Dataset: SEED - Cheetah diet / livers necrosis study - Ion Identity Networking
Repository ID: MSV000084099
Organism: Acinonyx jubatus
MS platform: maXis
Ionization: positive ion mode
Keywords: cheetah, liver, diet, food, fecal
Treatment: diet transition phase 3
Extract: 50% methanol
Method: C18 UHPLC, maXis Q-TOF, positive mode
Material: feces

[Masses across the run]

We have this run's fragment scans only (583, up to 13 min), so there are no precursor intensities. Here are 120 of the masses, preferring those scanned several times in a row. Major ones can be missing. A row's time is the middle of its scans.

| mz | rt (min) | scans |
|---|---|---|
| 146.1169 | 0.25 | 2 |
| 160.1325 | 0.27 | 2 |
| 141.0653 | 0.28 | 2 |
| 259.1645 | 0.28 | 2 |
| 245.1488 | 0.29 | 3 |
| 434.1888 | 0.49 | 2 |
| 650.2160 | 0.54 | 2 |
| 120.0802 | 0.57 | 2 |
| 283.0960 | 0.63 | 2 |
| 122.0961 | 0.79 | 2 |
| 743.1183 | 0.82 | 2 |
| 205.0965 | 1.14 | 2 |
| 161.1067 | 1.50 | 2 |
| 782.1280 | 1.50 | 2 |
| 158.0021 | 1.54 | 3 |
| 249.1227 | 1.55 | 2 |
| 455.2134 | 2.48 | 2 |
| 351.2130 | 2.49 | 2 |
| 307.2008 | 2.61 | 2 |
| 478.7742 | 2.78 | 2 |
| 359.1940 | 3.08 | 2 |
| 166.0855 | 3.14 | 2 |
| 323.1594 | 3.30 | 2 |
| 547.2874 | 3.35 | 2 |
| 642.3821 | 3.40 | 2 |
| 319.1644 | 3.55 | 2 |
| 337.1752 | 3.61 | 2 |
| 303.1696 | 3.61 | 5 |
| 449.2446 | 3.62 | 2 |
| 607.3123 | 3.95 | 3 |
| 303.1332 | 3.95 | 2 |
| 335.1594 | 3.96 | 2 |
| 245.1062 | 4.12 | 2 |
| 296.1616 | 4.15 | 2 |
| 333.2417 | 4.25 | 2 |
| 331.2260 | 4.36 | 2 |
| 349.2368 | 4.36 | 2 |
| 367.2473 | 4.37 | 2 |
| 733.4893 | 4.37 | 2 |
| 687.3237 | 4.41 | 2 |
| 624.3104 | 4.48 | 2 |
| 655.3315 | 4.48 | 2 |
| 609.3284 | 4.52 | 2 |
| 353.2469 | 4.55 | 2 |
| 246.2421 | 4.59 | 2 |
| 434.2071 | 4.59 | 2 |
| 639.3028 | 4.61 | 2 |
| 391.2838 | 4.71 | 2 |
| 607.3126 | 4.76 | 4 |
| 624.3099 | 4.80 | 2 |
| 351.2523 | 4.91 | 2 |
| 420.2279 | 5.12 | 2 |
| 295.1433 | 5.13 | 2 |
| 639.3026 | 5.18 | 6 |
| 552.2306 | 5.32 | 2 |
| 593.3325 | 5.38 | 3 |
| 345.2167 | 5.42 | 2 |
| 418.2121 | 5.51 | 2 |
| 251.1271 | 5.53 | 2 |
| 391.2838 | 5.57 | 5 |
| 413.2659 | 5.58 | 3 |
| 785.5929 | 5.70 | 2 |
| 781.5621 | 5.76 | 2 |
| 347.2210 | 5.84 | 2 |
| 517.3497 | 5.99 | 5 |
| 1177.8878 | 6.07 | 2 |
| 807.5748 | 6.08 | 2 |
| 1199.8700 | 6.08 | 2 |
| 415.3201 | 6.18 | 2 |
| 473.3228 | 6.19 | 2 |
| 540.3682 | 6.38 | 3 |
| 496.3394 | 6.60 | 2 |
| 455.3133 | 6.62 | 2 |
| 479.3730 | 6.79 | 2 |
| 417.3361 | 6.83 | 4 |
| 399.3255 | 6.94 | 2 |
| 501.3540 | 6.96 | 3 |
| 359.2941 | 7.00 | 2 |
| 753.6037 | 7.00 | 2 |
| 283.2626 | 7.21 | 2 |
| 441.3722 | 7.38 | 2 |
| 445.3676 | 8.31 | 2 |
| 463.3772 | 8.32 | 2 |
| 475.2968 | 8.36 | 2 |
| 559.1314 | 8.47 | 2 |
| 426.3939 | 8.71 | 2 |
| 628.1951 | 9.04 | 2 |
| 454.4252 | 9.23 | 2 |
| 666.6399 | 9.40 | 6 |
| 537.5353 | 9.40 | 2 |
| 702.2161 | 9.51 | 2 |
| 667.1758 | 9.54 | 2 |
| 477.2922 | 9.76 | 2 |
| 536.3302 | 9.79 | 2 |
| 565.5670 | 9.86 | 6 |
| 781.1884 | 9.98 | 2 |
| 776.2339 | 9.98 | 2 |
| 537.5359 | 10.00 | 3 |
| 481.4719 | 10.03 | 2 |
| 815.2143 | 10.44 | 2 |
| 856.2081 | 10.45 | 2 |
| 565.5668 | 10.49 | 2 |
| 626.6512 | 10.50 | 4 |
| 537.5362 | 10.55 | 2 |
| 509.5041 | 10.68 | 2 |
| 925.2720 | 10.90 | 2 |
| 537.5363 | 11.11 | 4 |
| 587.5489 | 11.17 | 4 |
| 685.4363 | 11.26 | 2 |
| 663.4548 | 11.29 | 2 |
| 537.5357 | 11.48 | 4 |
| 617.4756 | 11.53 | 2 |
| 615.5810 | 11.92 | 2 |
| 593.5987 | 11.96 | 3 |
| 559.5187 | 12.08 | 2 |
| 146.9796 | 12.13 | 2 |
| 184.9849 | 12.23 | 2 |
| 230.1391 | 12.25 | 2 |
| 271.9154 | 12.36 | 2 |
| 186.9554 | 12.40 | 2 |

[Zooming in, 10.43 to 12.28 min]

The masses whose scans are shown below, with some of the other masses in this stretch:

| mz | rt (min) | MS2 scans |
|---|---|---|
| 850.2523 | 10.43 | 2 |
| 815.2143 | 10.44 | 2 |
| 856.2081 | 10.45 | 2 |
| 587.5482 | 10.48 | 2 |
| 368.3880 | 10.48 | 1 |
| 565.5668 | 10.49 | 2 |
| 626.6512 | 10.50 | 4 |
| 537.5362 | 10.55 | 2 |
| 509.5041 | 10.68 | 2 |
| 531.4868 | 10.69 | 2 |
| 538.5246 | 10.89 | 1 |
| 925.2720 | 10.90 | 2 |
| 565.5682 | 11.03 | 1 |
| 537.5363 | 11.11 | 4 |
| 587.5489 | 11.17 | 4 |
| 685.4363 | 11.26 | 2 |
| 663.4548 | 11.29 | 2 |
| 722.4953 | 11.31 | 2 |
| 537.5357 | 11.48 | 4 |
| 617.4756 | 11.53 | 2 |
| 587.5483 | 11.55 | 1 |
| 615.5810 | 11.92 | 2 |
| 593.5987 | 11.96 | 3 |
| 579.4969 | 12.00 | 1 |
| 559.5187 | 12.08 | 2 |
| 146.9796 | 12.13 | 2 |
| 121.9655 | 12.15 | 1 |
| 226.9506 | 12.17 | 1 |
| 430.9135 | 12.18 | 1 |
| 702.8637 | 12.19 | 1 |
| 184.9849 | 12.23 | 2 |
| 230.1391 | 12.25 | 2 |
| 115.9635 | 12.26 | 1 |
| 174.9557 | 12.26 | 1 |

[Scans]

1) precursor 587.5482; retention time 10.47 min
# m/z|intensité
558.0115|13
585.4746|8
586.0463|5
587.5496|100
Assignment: The ion is C36H72N2NaO2+. Another ion of the same compound would help confirm this.

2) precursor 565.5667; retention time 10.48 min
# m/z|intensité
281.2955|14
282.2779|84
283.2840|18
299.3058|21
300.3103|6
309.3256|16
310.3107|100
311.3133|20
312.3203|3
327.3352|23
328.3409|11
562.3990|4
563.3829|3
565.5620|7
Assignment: Likely N-[2-(hexadecanoylamino)ethyl]octadecanamide, CCCCCCCCCCCCCCCCCC(=O)NCCNC(=O)CCCCCCCCCCCCCCC or a close isomer (C36H72N2O2, [M+H]+). Class: Fatty Acyls.
Peak assignments:
  282.2779 C18H36NO+
  299.3058 C18H39N2O+
  309.3256 C20H41N2+
  310.3107 C20H40NO+
  327.3352 C20H43N2O+
  565.5620 precursor

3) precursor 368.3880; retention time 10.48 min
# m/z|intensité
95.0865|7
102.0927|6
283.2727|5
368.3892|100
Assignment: Best ion formula, uncertain: C24H50NO+. A better scan would help confirm this.

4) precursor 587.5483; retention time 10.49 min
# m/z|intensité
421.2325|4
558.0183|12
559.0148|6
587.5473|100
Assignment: Elutes with scan 2, and together they fit one molecule, C36H72N2O2, as [M+H]+ there and [M+Na]+ here. The ion is then C36H72N2NaO2+.

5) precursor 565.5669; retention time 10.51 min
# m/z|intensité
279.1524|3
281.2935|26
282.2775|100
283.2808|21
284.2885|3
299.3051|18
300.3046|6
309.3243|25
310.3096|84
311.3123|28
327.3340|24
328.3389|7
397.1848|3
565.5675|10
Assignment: Likely N-[2-(hexadecanoylamino)ethyl]octadecanamide, CCCCCCCCCCCCCCCCCC(=O)NCCNC(=O)CCCCCCCCCCCCCCC or a close isomer (C36H72N2O2, [M+H]+). Class: Fatty Acyls.
Peak assignments:
  281.2935 C18H37N2+
  282.2775 C18H36NO+
  299.3051 C18H39N2O+
  309.3243 C20H41N2+
  310.3096 C20H40NO+
  327.3340 C20H43N2O+
  565.5675 precursor

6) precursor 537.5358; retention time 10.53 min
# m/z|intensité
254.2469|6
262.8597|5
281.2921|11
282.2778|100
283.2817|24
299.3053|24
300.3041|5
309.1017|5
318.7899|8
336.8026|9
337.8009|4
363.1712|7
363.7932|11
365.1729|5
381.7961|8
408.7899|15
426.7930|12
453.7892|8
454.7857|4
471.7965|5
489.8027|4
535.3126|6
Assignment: Tentatively N-[2-(hexadecanoylamino)ethyl]hexadecanamide, CCCCCCCCCCCCCCCC(=O)NCCNC(=O)CCCCCCCCCCCCCCC or a related isomer (C34H68N2O2, [M+H]+). Class: Fatty Acyls.
Peak assignments:
  254.2469 C16H32NO+
  282.2778 C18H36NO+
  299.3053 C18H39N2O+

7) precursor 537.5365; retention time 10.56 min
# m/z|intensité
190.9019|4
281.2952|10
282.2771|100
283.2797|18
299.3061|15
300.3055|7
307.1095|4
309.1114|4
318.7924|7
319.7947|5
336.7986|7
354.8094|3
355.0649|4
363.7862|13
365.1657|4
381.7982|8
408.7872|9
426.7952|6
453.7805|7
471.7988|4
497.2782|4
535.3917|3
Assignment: Tentatively N-[2-(hexadecanoylamino)ethyl]hexadecanamide, CCCCCCCCCCCCCCCC(=O)NCCNC(=O)CCCCCCCCCCCCCCC or a related isomer (C34H68N2O2, [M+H]+). Class: Fatty Acyls.
Peak assignments:
  281.2952 C18H37N2+
  282.2771 C18H36NO+
  299.3061 C18H39N2O+

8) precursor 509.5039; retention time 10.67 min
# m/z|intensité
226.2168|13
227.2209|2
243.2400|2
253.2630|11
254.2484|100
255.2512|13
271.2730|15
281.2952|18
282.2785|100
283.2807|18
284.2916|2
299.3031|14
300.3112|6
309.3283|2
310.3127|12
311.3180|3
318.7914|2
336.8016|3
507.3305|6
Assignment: The ion is C32H65N2O2+. Class: Fatty Acyls.
Peak assignments:
  226.2168 C14H28NO+
  253.2630 C16H33N2+
  271.2730 C16H35N2O+
  281.2952 C18H37N2+
  282.2785 C18H36NO+
  299.3031 C18H39N2O+

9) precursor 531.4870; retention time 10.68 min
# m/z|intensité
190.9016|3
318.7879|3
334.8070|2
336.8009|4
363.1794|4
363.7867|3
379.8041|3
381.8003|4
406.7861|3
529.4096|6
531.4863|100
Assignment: The ion is C32H64N2NaO2+. Another ion of the same compound would help confirm this.

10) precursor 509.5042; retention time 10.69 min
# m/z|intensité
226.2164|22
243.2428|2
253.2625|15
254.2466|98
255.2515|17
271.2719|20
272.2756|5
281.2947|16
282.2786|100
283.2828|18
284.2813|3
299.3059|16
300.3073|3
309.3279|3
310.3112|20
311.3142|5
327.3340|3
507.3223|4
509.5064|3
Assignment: Tentatively N-[2-(tetradecanoylamino)ethyl]hexadecanamide, CCCCCCCCCCCCCCCC(=O)NCCNC(=O)CCCCCCCCCCCCC or a related isomer (C32H64N2O2, [M+H]+). Class: Fatty Acyls.
Peak assignments:
  226.2164 C14H28NO+
  253.2625 C16H33N2+
  254.2466 C16H32NO+
  271.2719 C16H35N2O+
  281.2947 C18H37N2+
  282.2786 C18H36NO+
  299.3059 C18H39N2O+
  509.5064 precursor

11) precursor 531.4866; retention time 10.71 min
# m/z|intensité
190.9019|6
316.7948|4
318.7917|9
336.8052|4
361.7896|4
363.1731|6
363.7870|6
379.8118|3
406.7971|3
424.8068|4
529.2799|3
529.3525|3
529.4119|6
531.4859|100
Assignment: Comes out with scan 10, and the two masses fit one molecule, C32H64N2O2, as [M+H]+ there and [M+Na]+ here. The ion is then C32H64N2NaO2+.

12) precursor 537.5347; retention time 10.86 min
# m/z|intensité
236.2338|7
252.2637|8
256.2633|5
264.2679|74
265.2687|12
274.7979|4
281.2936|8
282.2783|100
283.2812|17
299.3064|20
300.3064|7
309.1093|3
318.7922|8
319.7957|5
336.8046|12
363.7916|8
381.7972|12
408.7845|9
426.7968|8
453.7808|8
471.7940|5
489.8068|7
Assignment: Tentatively N-[2-(hexadecanoylamino)ethyl]hexadecanamide, CCCCCCCCCCCCCCCC(=O)NCCNC(=O)CCCCCCCCCCCCCCC or a related isomer (C34H68N2O2, [M+H]+). Class: Fatty Acyls. A better scan would help confirm this.
Peak assignments:
  256.2633 C16H34NO+
  264.2679 C18H34N+
  281.2936 C18H37N2+
  282.2783 C18H36NO+

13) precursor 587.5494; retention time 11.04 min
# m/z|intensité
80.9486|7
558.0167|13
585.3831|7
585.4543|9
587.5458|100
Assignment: Likely inorganic or metal-containing ion. A better scan would help confirm this.

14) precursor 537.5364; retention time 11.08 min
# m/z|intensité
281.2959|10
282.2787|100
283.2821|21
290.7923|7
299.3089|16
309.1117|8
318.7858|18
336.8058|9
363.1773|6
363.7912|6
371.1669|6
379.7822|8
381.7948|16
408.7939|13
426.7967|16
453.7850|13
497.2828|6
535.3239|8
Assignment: Tentatively N-[2-(hexadecanoylamino)ethyl]hexadecanamide, CCCCCCCCCCCCCCCC(=O)NCCNC(=O)CCCCCCCCCCCCCCC or a related isomer (C34H68N2O2, [M+H]+). Much of the strong signal is not assigned to this ion.

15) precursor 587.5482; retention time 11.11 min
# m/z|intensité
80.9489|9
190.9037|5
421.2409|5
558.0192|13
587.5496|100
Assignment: Likely inorganic or metal-containing ion. A better scan would help confirm this.

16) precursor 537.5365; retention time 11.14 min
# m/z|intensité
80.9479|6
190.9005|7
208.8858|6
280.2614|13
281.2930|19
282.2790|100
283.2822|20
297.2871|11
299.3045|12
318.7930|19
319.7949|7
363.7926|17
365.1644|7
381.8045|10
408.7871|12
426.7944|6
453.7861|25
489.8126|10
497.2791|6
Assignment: Tentatively N-[2-(hexadecanoylamino)ethyl]hexadecanamide, CCCCCCCCCCCCCCCC(=O)NCCNC(=O)CCCCCCCCCCCCCCC or a related isomer (C34H68N2O2, [M+H]+). Class: Fatty Acyls. A better scan would help confirm this.
Peak assignments:
  280.2614 C18H34NO+
  281.2930 C18H37N2+
  282.2790 C18H36NO+
  299.3045 C18H39N2O+

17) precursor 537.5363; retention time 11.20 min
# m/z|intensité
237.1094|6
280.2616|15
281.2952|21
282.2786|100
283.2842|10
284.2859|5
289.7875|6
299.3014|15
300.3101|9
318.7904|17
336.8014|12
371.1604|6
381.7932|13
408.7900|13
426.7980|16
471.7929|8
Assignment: Tentatively N-[2-(hexadecanoylamino)ethyl]hexadecanamide, CCCCCCCCCCCCCCCC(=O)NCCNC(=O)CCCCCCCCCCCCCCC or a related isomer (C34H68N2O2, [M+H]+). Class: Fatty Acyls.
Peak assignments:
  280.2616 C18H34NO+
  281.2952 C18H37N2+
  282.2786 C18H36NO+

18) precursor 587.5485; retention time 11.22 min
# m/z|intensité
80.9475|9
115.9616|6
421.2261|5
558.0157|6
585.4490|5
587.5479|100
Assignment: Likely inorganic or metal-containing ion. A better scan would help confirm this.

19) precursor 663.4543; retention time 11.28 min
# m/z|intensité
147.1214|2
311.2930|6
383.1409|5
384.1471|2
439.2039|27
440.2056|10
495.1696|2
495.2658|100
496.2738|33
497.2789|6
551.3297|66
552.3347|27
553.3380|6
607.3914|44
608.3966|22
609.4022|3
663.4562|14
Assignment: Neutral formula C42H63O4P ([M+H]+); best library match Tris(2,4-di-tert-butylphenyl)phosphate, SMILES C(C)(C)(C)c1ccc(OP(=O)(Oc2ccc(C(C)(C)C)cc2C(C)(C)C)Oc2ccc(C(C)(C)C)cc2C(C)(C)C)c(C(C)(C)C)c1. (Organic acids and derivatives / Organic phosphoric acids and derivatives).
Peak assignments:
  383.1409 C22H24O4P+
  495.2658 C30H40O4P+
  496.2738 C30H41O4P+•
  607.3914 C38H56O4P+
  608.3966 C38H57O4P+•
  663.4562 precursor

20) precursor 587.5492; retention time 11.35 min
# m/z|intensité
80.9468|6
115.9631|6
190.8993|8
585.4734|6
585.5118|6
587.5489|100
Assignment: Likely inorganic or metal-containing ion.

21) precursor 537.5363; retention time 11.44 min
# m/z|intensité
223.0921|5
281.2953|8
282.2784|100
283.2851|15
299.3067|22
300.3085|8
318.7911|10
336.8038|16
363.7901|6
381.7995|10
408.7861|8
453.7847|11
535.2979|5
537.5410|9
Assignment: Tentatively N-[2-(hexadecanoylamino)ethyl]hexadecanamide, CCCCCCCCCCCCCCCC(=O)NCCNC(=O)CCCCCCCCCCCCCCC or a related isomer (C34H68N2O2, [M+H]+). Class: Fatty Acyls.
Peak assignments:
  281.2953 C18H37N2+
  282.2784 C18H36NO+

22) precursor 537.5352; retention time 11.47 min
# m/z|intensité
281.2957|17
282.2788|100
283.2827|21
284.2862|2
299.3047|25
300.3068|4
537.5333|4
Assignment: Tentatively N-[2-(hexadecanoylamino)ethyl]hexadecanamide, CCCCCCCCCCCCCCCC(=O)NCCNC(=O)CCCCCCCCCCCCCCC or a related isomer (C34H68N2O2, [M+H]+). A better scan would help confirm this.
Peak assignments:
  282.2788 C18H36NO+
  299.3047 C18H39N2O+
  537.5333 precursor

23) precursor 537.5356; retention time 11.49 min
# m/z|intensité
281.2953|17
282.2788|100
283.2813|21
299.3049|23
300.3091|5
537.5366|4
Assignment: Tentatively N-[2-(hexadecanoylamino)ethyl]hexadecanamide, CCCCCCCCCCCCCCCC(=O)NCCNC(=O)CCCCCCCCCCCCCCC or a related isomer (C34H68N2O2, [M+H]+). Class: Fatty Acyls.
Peak assignments:
  281.2953 C18H37N2+
  282.2788 C18H36NO+
  299.3049 C18H39N2O+
  537.5366 precursor

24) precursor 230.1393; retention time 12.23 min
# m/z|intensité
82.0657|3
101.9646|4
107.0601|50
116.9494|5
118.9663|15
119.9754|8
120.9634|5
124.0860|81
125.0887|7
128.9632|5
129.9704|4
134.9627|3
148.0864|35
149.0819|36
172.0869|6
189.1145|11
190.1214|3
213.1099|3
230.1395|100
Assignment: The ion is C12H16N5+. Class: Diazines.
Peak assignments:
  107.0601 C6H7N2+
  124.0860 C6H10N3+
  148.0864 C8H10N3+
  149.0819 C7H9N4+
  172.0869 C10H10N3+
  230.1395 precursor

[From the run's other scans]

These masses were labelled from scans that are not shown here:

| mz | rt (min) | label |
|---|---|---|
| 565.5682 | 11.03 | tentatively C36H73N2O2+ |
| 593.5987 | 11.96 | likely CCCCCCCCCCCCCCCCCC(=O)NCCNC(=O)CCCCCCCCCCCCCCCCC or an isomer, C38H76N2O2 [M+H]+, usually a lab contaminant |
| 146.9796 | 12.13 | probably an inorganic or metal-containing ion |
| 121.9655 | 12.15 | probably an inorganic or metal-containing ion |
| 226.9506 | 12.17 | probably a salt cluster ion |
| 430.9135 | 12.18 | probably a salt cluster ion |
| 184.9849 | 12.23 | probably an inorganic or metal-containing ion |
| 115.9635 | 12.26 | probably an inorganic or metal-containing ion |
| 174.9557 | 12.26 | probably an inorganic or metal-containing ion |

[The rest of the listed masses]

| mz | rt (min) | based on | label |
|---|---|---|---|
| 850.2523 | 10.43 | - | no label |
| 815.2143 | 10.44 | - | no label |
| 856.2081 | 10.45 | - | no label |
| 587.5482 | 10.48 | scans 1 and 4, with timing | probably [M+Na]+ of the molecule that gives 565.5668 (likely N-[2-(hexadecanoylamino)ethyl]octadecanamide or an isomer), usually a lab contaminant |
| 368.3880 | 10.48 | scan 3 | tentatively C24H50NO+ |
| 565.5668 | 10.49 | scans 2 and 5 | likely N-[2-(hexadecanoylamino)ethyl]octadecanamide or an isomer, C36H72N2O2 [M+H]+, usually a lab contaminant |
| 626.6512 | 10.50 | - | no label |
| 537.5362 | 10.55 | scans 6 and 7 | tentatively N-[2-(hexadecanoylamino)ethyl]hexadecanamide or an isomer, C34H68N2O2 [M+H]+, usually a lab contaminant |
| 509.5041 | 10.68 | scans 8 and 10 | tentatively N-[2-(tetradecanoylamino)ethyl]hexadecanamide or an isomer, C32H64N2O2 [M+H]+, usually a lab contaminant |
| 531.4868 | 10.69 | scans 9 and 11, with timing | probably [M+Na]+ of the molecule that gives 509.5041 (C32H64N2O2), usually a lab contaminant |
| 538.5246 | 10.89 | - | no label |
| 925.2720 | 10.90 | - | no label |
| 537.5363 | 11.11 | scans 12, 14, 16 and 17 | tentatively N-[2-(hexadecanoylamino)ethyl]hexadecanamide or an isomer, C34H68N2O2 [M+H]+, usually a lab contaminant |
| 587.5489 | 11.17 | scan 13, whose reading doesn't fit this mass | no label |
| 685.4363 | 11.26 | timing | probably [M+Na]+ of the molecule that gives 663.4548 (putatively Tris(2,4-di-tert-butylphenyl)phosphate), usually a lab contaminant |
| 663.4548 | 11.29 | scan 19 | putatively Tris(2,4-di-tert-butylphenyl)phosphate, C42H63O4P [M+H]+, usually a lab contaminant |
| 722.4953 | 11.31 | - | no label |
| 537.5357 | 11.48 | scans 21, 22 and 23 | tentatively N-[2-(hexadecanoylamino)ethyl]hexadecanamide or an isomer, C34H68N2O2 [M+H]+, usually a lab contaminant |
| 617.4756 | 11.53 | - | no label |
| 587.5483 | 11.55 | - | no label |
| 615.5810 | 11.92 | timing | probably [M+Na]+ of the molecule that gives 593.5987 (C38H76N2O2), usually a lab contaminant |
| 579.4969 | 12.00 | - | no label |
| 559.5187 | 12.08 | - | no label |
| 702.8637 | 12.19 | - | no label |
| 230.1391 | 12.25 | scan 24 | C12H16N5+ |

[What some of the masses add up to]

- At 10.49 min, 2 masses probably come from one molecule, likely N-[2-(hexadecanoylamino)ethyl]octadecanamide or an isomer (C36H72N2O2), usually a lab contaminant: 565.5668 [M+H]+ and 587.5482 [M+Na]+.
- At 10.68 min, 2 masses probably come from one molecule, tentatively N-[2-(tetradecanoylamino)ethyl]hexadecanamide or an isomer (C32H64N2O2), usually a lab contaminant: 509.5041 [M+H]+ and 531.4868 [M+Na]+.
- At 11.29 min, 2 masses probably come from one molecule, putatively Tris(2,4-di-tert-butylphenyl)phosphate (C42H63O4P), usually a lab contaminant: 663.4548 [M+H]+ and 685.4363 [M+Na]+.
- At 11.96 min, 2 masses probably come from one molecule, likely CCCCCCCCCCCCCCCCCC(=O)NCCNC(=O)CCCCCCCCCCCCCCCCC or an isomer (C38H76N2O2), usually a lab contaminant: 593.5987 [M+H]+ and 615.5810 [M+Na]+.